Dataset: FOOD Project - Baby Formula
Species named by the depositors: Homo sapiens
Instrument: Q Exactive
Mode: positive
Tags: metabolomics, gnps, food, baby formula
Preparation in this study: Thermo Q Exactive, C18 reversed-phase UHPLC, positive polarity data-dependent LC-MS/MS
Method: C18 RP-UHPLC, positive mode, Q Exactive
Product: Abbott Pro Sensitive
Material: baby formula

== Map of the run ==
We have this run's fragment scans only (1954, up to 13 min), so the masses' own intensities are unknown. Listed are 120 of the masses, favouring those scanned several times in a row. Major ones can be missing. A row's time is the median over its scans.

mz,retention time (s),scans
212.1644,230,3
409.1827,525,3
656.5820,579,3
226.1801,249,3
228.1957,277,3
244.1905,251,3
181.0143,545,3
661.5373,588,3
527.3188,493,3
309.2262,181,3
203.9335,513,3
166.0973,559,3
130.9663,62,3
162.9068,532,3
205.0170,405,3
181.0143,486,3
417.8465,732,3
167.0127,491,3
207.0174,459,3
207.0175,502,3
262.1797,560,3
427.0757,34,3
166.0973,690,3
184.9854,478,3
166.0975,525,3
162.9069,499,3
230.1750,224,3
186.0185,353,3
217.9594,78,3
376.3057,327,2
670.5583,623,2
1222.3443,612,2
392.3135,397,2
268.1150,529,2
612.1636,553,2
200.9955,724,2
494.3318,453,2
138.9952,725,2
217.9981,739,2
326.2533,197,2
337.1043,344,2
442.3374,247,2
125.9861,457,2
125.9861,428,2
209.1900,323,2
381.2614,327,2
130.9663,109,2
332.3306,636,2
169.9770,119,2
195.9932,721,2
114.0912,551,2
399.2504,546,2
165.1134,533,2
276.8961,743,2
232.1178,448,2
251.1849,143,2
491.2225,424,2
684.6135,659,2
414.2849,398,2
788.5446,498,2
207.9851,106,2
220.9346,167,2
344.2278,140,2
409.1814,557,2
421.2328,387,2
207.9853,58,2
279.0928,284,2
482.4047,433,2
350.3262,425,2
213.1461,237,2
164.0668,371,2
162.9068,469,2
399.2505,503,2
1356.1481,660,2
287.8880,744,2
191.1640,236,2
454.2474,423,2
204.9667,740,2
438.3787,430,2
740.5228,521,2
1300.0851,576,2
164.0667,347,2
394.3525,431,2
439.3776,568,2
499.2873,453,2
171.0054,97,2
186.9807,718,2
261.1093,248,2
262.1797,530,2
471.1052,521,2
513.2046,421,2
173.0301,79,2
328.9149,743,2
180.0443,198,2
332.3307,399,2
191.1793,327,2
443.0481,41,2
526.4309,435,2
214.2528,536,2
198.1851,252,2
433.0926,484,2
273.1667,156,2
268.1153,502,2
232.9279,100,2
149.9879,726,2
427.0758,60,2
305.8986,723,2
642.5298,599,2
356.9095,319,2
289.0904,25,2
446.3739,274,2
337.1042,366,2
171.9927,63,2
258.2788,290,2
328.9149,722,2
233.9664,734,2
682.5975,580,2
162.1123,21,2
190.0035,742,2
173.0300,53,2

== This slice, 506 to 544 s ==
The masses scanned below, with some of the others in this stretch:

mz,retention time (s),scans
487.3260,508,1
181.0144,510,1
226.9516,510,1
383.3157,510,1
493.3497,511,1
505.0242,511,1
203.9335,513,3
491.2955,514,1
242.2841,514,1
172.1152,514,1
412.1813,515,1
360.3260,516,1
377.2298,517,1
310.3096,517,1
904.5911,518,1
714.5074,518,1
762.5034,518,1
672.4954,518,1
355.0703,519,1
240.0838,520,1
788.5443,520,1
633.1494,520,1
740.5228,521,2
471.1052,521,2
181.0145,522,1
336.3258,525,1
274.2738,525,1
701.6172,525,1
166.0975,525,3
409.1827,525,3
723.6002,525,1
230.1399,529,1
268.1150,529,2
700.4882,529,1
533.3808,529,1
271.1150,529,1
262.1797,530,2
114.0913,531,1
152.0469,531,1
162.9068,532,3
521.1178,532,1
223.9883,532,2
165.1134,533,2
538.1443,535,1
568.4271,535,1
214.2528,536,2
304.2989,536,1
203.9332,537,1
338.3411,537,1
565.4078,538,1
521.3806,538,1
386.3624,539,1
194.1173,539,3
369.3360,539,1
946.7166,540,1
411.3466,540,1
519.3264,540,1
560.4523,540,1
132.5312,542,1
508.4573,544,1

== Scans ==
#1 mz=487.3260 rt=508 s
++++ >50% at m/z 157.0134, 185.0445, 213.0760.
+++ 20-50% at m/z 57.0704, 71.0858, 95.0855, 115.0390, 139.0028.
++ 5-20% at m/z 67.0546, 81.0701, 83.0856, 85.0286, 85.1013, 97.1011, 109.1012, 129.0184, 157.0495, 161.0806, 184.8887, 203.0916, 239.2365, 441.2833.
Ion C26H47O8+, likely [M+H]+ of C26H46O8; structure open.
Fragment ions: 441.2833 = C24H41O7+ loss of C2H6O | 239.2365 = C16H31O+ | 213.0760 = C10H13O5+ | 203.0916 = C9H15O5+ | 185.0445 = C8H9O5+ | 161.0806 = C7H13O4+ | 157.0495 = C7H9O4+ | 157.0134 = C6H5O5+ | 129.0184 = C5H5O4+ | 115.0390 = C5H7O3+ | 109.1012 = C8H13+ | 97.1011 = C7H13+ | 95.0855 = C7H11+ | 85.1013 = C6H13+ | 85.0286 = C4H5O2+ | 83.0856 = C6H11+ | 81.0701 = C6H9+ | 71.0858 = C5H11+ | 67.0546 = C5H7+ | 57.0704 = C4H9+

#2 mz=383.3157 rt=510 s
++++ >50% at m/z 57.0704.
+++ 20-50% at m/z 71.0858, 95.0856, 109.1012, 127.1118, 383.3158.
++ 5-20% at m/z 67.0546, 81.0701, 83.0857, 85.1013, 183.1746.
Tentative composition C23H43O4+.
Fragment ions: 383.3158 = C23H43O4+ precursor | 183.1746 = C12H23O+ | 127.1118 = C8H15O+ | 109.1012 = C8H13+ | 95.0856 = C7H11+ | 85.1013 = C6H13+ | 83.0857 = C6H11+ | 81.0701 = C6H9+ | 71.0858 = C5H11+ | 67.0546 = C5H7+ | 57.0704 = C4H9+

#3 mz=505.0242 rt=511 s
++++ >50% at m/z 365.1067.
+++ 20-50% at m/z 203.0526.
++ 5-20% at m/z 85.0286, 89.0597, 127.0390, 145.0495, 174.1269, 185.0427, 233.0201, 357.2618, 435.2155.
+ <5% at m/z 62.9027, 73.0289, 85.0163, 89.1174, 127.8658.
Small ions: 174.1269 C12H16N+, 127.0390 C6H7O3+, 89.0597 C4H9O2+, 85.0286 C4H5O2+.

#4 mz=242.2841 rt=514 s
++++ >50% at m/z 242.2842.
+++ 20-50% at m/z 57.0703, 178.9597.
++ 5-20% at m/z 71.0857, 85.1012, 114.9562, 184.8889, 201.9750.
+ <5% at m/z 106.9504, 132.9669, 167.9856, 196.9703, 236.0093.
The ion is C16H36N+.

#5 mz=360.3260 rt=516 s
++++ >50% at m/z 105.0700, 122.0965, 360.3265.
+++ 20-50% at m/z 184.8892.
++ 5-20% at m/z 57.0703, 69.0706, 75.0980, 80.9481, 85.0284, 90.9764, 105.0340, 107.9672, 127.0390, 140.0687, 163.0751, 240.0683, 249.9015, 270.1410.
[M+H]+ of C24H41NO; a weak lead is C16 0 N-Acyl 2-phenylethylamine, CCCCCCCCCCCCCCCC(=O)NCCc1ccccc1 or something close to it.
Fragment ions: 360.3265 = C24H42NO+ precursor | 122.0965 = C8H12N+ | 105.0700 = C8H9+ | 105.0340 = C7H5O+ | 69.0706 = C5H9+ | 57.0703 = C4H9+

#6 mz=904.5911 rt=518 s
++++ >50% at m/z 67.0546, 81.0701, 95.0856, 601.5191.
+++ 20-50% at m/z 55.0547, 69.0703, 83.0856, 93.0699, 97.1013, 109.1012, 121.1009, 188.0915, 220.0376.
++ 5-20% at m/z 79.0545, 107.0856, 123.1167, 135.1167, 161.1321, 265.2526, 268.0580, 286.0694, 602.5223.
Ion C47H87NO13P+, likely [M+H]+ of C47H86NO13P; structure open.
Chance of each structure for C47H86NO13P [M+H]+: CCCCCC=CCC=CCCCCCCCC(=O)OC(COC(=O)CCCCCCCC=CCCCCCCCC)COP(=O)(O)OCCNCC1(O)OCC(O)C(O)C1O (in silico), p=21% | CCCCCC=CCC=CCC=CCCCCCCC(=O)OC(COC(=O)CCCCCCCCCCCCCCC)COP(=O)(O)OCCNCC1(O)OCC(O)C(O)C1O, p=6% | something else, p=73%
Fragment ions: 601.5191 = C39H69O4+ | 286.0694 = C8H17NO8P+ | 268.0580 = C8H15NO7P+ | 265.2526 = C18H33O+ | 220.0376 = C7H11NO5P+ | 188.0915 = C8H14NO4+ | 161.1321 = C12H17+ | 135.1167 = C10H15+ | 123.1167 = C9H15+ | 121.1009 = C9H13+ | 109.1012 = C8H13+ | 107.0856 = C8H11+ | 97.1013 = C7H13+ | 95.0856 = C7H11+ | 93.0699 = C7H9+ | 83.0856 = C6H11+ | 81.0701 = C6H9+ | 79.0545 = C6H7+ | 69.0703 = C5H9+ | 67.0546 = C5H7+ | 55.0547 = C4H7+

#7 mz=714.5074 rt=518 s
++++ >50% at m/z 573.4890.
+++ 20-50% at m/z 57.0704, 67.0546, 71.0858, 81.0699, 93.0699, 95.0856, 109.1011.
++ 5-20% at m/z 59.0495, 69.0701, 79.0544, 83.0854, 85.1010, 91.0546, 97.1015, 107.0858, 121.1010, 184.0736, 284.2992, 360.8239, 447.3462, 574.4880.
The ion is C39H73NO8P+.
Fragment ions: 573.4890 = C37H65O4+ loss of C2H8NO4P | 447.3462 = C28H47O4+ | 184.0736 = C5H15NO4P+ | 121.1010 = C9H13+ | 109.1011 = C8H13+ | 107.0858 = C8H11+ | 97.1015 = C7H13+ | 95.0856 = C7H11+ | 93.0699 = C7H9+ | 91.0546 = C7H7+ | 85.1010 = C6H13+ | 83.0854 = C6H11+ | 81.0699 = C6H9+ | 79.0544 = C6H7+ | 71.0858 = C5H11+ | 69.0701 = C5H9+ | 67.0546 = C5H7+ | 59.0495 = C3H7O+ | 57.0704 = C4H9+

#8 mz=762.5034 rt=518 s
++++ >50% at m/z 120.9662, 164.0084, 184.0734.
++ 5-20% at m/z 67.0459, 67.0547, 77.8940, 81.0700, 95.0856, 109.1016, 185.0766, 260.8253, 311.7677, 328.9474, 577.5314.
The ion is C41H74NNaO8P+.
Fragment ions: 577.5314 = C39H70NaO+ loss of C2H4NO7P | 164.0084 = C2H8NNaO4P+ | 109.1016 = C8H13+ | 95.0856 = C7H11+ | 81.0700 = C6H9+ | 67.0547 = C5H7+

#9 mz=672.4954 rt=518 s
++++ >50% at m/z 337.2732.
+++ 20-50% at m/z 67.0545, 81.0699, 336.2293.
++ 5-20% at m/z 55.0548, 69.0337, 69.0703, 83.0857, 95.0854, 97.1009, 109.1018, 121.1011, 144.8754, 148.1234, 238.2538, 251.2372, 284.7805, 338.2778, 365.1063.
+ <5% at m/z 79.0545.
The ion is C37H71NO7P+.
Fragment ions: 337.2732 = C21H37O3+ | 336.2293 = C16H35NO4P+ | 251.2372 = C17H31O+ | 238.2538 = C16H32N+ | 121.1011 = C9H13+ | 109.1018 = C8H13+ | 97.1009 = C7H13+ | 95.0854 = C7H11+ | 83.0857 = C6H11+ | 81.0699 = C6H9+ | 79.0545 = C6H7+ | 69.0703 = C5H9+ | 69.0337 = C4H5O+ | 67.0545 = C5H7+ | 55.0548 = C4H7+

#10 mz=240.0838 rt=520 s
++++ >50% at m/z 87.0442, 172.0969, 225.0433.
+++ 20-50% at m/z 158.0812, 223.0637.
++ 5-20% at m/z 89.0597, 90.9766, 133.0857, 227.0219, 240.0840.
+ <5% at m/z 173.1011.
Tentative composition C9H15NNaO5+. Another ion of the same compound would help confirm this.
Fragment ions: 240.0840 = C9H15NNaO5+ precursor | 172.0969 = C8H14NO3+ loss of CHNaO2 | 158.0812 = C7H12NO3+ loss of C2H3NaO2 | 133.0857 = C6H13O3+ loss of C3H2NNaO2 | 89.0597 = C4H9O2+ loss of C5H6NNaO3 | 87.0442 = C4H7O2+ loss of C5H8NNaO3

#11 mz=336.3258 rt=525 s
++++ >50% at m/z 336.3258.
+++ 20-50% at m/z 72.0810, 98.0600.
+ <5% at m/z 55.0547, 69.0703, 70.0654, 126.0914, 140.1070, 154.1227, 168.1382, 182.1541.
Ion C22H42NO+, likely [M+H]+ of C22H41NO; structure open.
Fragment ions: 336.3258 = C22H42NO+ precursor | 182.1541 = C11H20NO+ loss of C11H22 | 168.1382 = C10H18NO+ loss of C12H24 | 154.1227 = C9H16NO+ loss of C13H26 | 140.1070 = C8H14NO+ loss of C14H28 | 126.0914 = C7H12NO+ | 98.0600 = C5H8NO+ | 72.0810 = C4H10N+ | 70.0654 = C4H8N+ | 69.0703 = C5H9+ | 55.0547 = C4H7+

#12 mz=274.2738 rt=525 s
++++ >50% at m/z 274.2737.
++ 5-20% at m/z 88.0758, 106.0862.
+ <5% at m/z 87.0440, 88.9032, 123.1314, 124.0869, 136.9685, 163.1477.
The ion is C16H36NO2+.
Fragment ions: 274.2737 = C16H36NO2+ precursor | 106.0862 = C4H12NO2+ loss of C12H24 | 88.0758 = C4H10NO+ loss of C12H26O | 87.0440 = C4H7O2+

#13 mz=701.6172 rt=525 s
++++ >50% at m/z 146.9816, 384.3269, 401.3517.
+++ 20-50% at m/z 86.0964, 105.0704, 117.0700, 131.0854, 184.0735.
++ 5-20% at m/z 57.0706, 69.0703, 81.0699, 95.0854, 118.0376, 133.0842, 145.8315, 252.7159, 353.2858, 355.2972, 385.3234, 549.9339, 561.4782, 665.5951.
Small ions: 131.0854 C10H11+, 117.0700 C9H9+, 105.0704 C8H9+, 95.0854 C7H11+, 86.0964 C5H12N+, 81.0699 C6H9+, 69.0703 C5H9+, 57.0706 C4H9+.

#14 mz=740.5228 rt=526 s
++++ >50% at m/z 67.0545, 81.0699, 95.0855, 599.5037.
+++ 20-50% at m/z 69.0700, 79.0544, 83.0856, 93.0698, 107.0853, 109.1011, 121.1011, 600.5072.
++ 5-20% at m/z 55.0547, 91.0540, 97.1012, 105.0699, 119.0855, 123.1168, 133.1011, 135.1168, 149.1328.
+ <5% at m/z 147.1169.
Level 3: PE 36:4 | C41H74NO8P | [M+H]+. Sum composition; the individual chains are not resolved.
Fragment ions: 599.5037 = C39H67O4+ loss of C2H8NO4P | 149.1328 = C11H17+ | 147.1169 = C11H15+ | 135.1168 = C10H15+ | 133.1011 = C10H13+ | 123.1168 = C9H15+ | 121.1011 = C9H13+ | 119.0855 = C9H11+ | 109.1011 = C8H13+ | 107.0853 = C8H11+ | 105.0699 = C8H9+ | 97.1012 = C7H13+ | 95.0855 = C7H11+ | 93.0698 = C7H9+ | 91.0540 = C7H7+ | 83.0856 = C6H11+ | 81.0699 = C6H9+ | 79.0544 = C6H7+ | 69.0700 = C5H9+ | 67.0545 = C5H7+ | 55.0547 = C4H7+

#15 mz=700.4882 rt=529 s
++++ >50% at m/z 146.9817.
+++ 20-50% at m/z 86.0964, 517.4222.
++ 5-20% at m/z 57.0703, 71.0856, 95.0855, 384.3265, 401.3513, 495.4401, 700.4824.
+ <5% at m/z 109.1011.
Lipid PC 28:0 (C36H72NO8P, [M+Na]+); chains and positions are not fixed.
Fragment ions: 700.4824 = C36H72NNaO8P+ precursor | 517.4222 = C31H58NaO4+ loss of C5H14NO4P | 384.3265 = C26H42NO+ | 146.9817 = C2H5NaO4P+ | 109.1011 = C8H13+ | 95.0855 = C7H11+ | 86.0964 = C5H12N+ | 71.0856 = C5H11+ | 57.0703 = C4H9+

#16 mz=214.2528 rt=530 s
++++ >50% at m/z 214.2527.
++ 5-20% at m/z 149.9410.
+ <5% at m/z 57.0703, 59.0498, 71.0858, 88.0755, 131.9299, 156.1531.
Tentative composition C14H32N+.

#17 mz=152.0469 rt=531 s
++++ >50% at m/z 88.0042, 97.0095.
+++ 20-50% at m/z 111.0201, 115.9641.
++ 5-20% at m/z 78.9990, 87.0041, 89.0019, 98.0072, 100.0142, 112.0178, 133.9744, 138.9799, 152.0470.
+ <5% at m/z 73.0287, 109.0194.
The ion is C6H11KNO+. Another ion of the same compound would help confirm this. Much of the strong signal is not assigned to this ion.

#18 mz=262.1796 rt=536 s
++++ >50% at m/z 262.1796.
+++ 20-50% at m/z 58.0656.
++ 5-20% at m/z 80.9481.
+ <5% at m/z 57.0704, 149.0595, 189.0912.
The ion is C16H24NO2+. A better scan would help confirm this.
Fragment ions: 262.1796 = C16H24NO2+ precursor | 189.0912 = C12H13O2+ loss of C4H11N | 149.0595 = C9H9O2+ loss of C7H15N | 58.0656 = C3H8N+ | 57.0704 = C4H9+

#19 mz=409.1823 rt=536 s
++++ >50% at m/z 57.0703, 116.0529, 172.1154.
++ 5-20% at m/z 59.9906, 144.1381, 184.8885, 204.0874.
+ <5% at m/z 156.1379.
Small ions: 144.1381 C8H18NO+, 57.0703 C4H9+.

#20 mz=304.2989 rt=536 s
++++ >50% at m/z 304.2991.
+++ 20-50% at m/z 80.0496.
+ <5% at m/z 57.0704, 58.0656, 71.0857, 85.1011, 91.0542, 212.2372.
[M]+ of C21H38N; a weak lead is Benzododecinium, CCCCCCCCCCCC[N+](C)(C)Cc1ccccc1 or something close to it.
Chance of each structure for C21H38N [M]+: Benzododecinium, CCCCCCCCCCCC[N+](C)(C)Cc1ccccc1, p=34% | Cetylpyridinium, CCCCCCCCCCCCCCCC[n+]1ccccc1, p=6% | something else, p=60%
Fragment ions: 304.2991 = C21H38N+ precursor | 212.2372 = C14H30N+ loss of C7H8 | 91.0542 = C7H7+ | 85.1011 = C6H13+ | 80.0496 = C5H6N+ | 71.0857 = C5H11+ | 58.0656 = C3H8N+ | 57.0704 = C4H9+

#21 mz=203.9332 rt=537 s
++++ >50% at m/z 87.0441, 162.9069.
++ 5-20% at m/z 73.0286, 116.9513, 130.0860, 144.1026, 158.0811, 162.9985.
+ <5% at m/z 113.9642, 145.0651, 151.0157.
No annotation.

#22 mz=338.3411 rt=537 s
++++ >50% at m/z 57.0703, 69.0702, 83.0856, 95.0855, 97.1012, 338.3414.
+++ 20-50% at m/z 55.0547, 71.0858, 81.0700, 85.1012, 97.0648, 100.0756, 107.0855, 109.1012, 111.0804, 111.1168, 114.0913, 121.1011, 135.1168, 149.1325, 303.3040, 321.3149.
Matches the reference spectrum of FA 22:1 amide: C22H43NO, ion [M+H]+.
Fragment ions: 338.3414 = C22H44NO+ precursor | 321.3149 = C22H41O+ loss of NH3 | 303.3040 = C22H39+ loss of H2O + NH3 | 149.1325 = C11H17+ | 135.1168 = C10H15+ | 121.1011 = C9H13+ | 114.0913 = C6H12NO+ | 111.1168 = C8H15+ | 111.0804 = C7H11O+ | 109.1012 = C8H13+ | 107.0855 = C8H11+ | 100.0756 = C5H10NO+ | 97.1012 = C7H13+ | 97.0648 = C6H9O+ | 95.0855 = C7H11+ | 85.1012 = C6H13+ | 83.0856 = C6H11+ | 81.0700 = C6H9+ | 71.0858 = C5H11+ | 69.0702 = C5H9+ | 57.0703 = C4H9+ | 55.0547 = C4H7+

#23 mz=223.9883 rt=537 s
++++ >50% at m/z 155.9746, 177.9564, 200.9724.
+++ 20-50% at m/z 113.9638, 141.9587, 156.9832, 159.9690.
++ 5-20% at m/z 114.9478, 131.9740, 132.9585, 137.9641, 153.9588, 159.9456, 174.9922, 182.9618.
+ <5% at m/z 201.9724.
Reads as inorganic or metal-containing ion.

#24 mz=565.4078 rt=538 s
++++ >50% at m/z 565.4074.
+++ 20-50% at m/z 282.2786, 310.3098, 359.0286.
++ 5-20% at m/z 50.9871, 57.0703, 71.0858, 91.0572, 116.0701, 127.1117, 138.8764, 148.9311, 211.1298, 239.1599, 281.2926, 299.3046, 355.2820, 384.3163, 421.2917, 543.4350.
The ion is C31H58NaO7+. A better scan would help confirm this.

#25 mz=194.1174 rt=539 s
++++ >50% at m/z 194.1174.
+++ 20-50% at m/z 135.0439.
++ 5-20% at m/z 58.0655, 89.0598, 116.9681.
Tentatively (4-carboxyphenyl)methyl-trimethylazanium, C[N+](C)(C)Cc1ccc(C(=O)O)cc1 (C11H16NO2, [M]+).
Chance of each structure for C11H16NO2 [M]+: (4-carboxyphenyl)methyl-trimethylazanium, C[N+](C)(C)Cc1ccc(C(=O)O)cc1, p=55% | (3-carboxyphenyl)methyl-trimethylazanium, C[N+](C)(C)Cc1cccc(C(=O)O)c1, p=6% | something else, p=39%
Fragment ions: 194.1174 = C11H16NO2+ precursor | 135.0439 = C8H7O2+ loss of C3H9N | 58.0655 = C3H8N+ loss of C8H8O2

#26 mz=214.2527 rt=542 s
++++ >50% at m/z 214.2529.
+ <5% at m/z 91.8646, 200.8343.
Tentative composition C14H32N+.

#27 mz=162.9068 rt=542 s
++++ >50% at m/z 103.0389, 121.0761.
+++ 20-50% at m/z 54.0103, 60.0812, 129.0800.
Reads as inorganic or metal-containing ion. A better scan would help confirm this.

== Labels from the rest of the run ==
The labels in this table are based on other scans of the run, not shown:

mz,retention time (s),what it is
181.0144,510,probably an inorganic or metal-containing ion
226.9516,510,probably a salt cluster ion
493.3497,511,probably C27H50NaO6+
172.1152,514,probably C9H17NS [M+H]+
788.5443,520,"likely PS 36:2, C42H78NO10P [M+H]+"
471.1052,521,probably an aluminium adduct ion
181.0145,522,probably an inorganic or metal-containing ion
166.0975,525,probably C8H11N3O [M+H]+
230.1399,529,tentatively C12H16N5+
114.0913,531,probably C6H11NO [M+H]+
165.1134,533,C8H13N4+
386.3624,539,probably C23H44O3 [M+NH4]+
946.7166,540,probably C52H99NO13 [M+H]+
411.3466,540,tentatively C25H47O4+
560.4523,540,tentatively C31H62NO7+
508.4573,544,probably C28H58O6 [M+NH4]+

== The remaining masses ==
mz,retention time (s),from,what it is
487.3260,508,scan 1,probably C26H46O8 [M+H]+
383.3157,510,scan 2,tentatively C23H43O4+
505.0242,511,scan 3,no label
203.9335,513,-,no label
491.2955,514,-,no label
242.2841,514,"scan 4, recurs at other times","probably C16H36N+ (perhaps background, or a peak's tail)"
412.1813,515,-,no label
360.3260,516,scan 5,"tentatively C16 0 N-Acyl 2-phenylethylamine or an isomer, C24H41NO [M+H]+"
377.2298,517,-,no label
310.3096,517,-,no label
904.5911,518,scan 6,probably C47H86NO13P [M+H]+
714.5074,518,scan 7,C39H73NO8P+
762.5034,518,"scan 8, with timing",probably [M+Na]+ of the molecule that gives 740.5228 (PE 36:4)
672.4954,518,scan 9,C37H71NO7P+
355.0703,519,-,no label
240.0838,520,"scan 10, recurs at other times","tentatively C9H15NNaO5+ (perhaps background, or a peak's tail)"
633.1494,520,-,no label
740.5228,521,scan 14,"PE 36:4, C41H74NO8P [M+H]+"
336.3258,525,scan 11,probably C22H41NO [M+H]+
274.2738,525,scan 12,C16H36NO2+
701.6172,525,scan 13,no label
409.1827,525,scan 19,no label
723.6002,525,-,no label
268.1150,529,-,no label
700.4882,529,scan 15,"PC 28:0, C36H72NO8P [M+Na]+"
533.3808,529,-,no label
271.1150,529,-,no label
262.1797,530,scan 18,probably C16H24NO2+
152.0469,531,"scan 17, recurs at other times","probably C6H11KNO+ (the spectrum may be mixed) (perhaps background, or a peak's tail)"
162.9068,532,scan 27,probably an inorganic or metal-containing ion
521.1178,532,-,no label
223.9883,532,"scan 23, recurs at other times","probably an inorganic or metal-containing ion (perhaps background, or a peak's tail)"
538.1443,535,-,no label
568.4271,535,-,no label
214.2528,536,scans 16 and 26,tentatively C14H32N+
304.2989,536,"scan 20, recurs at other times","tentatively Benzododecinium or an isomer, C21H38N [M]+, usually a lab contaminant (perhaps background, or a peak's tail)"
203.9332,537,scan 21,no label
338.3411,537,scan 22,"putatively FA 22:1 amide, C22H43NO [M+H]+, usually a lab contaminant"
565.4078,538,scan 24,probably C31H58NaO7+
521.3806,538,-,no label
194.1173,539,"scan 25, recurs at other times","tentatively (4-carboxyphenyl)methyl-trimethylazanium, C11H16NO2 [M]+, usually a lab contaminant (perhaps background, or a peak's tail)"
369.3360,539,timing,probably [M+H]+ of the molecule that gives 386.3624 (C23H44O3)
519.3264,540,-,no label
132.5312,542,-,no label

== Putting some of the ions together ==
- At 521 s, 2 masses probably come from one molecule, PE 36:4 (C41H74NO8P): 740.5228 [M+H]+ and 762.5034 [M+Na]+.
- At 539 s, 2 masses probably come from one molecule, C23H44O3: 386.3624 [M+NH4]+ and 369.3360 [M+H]+.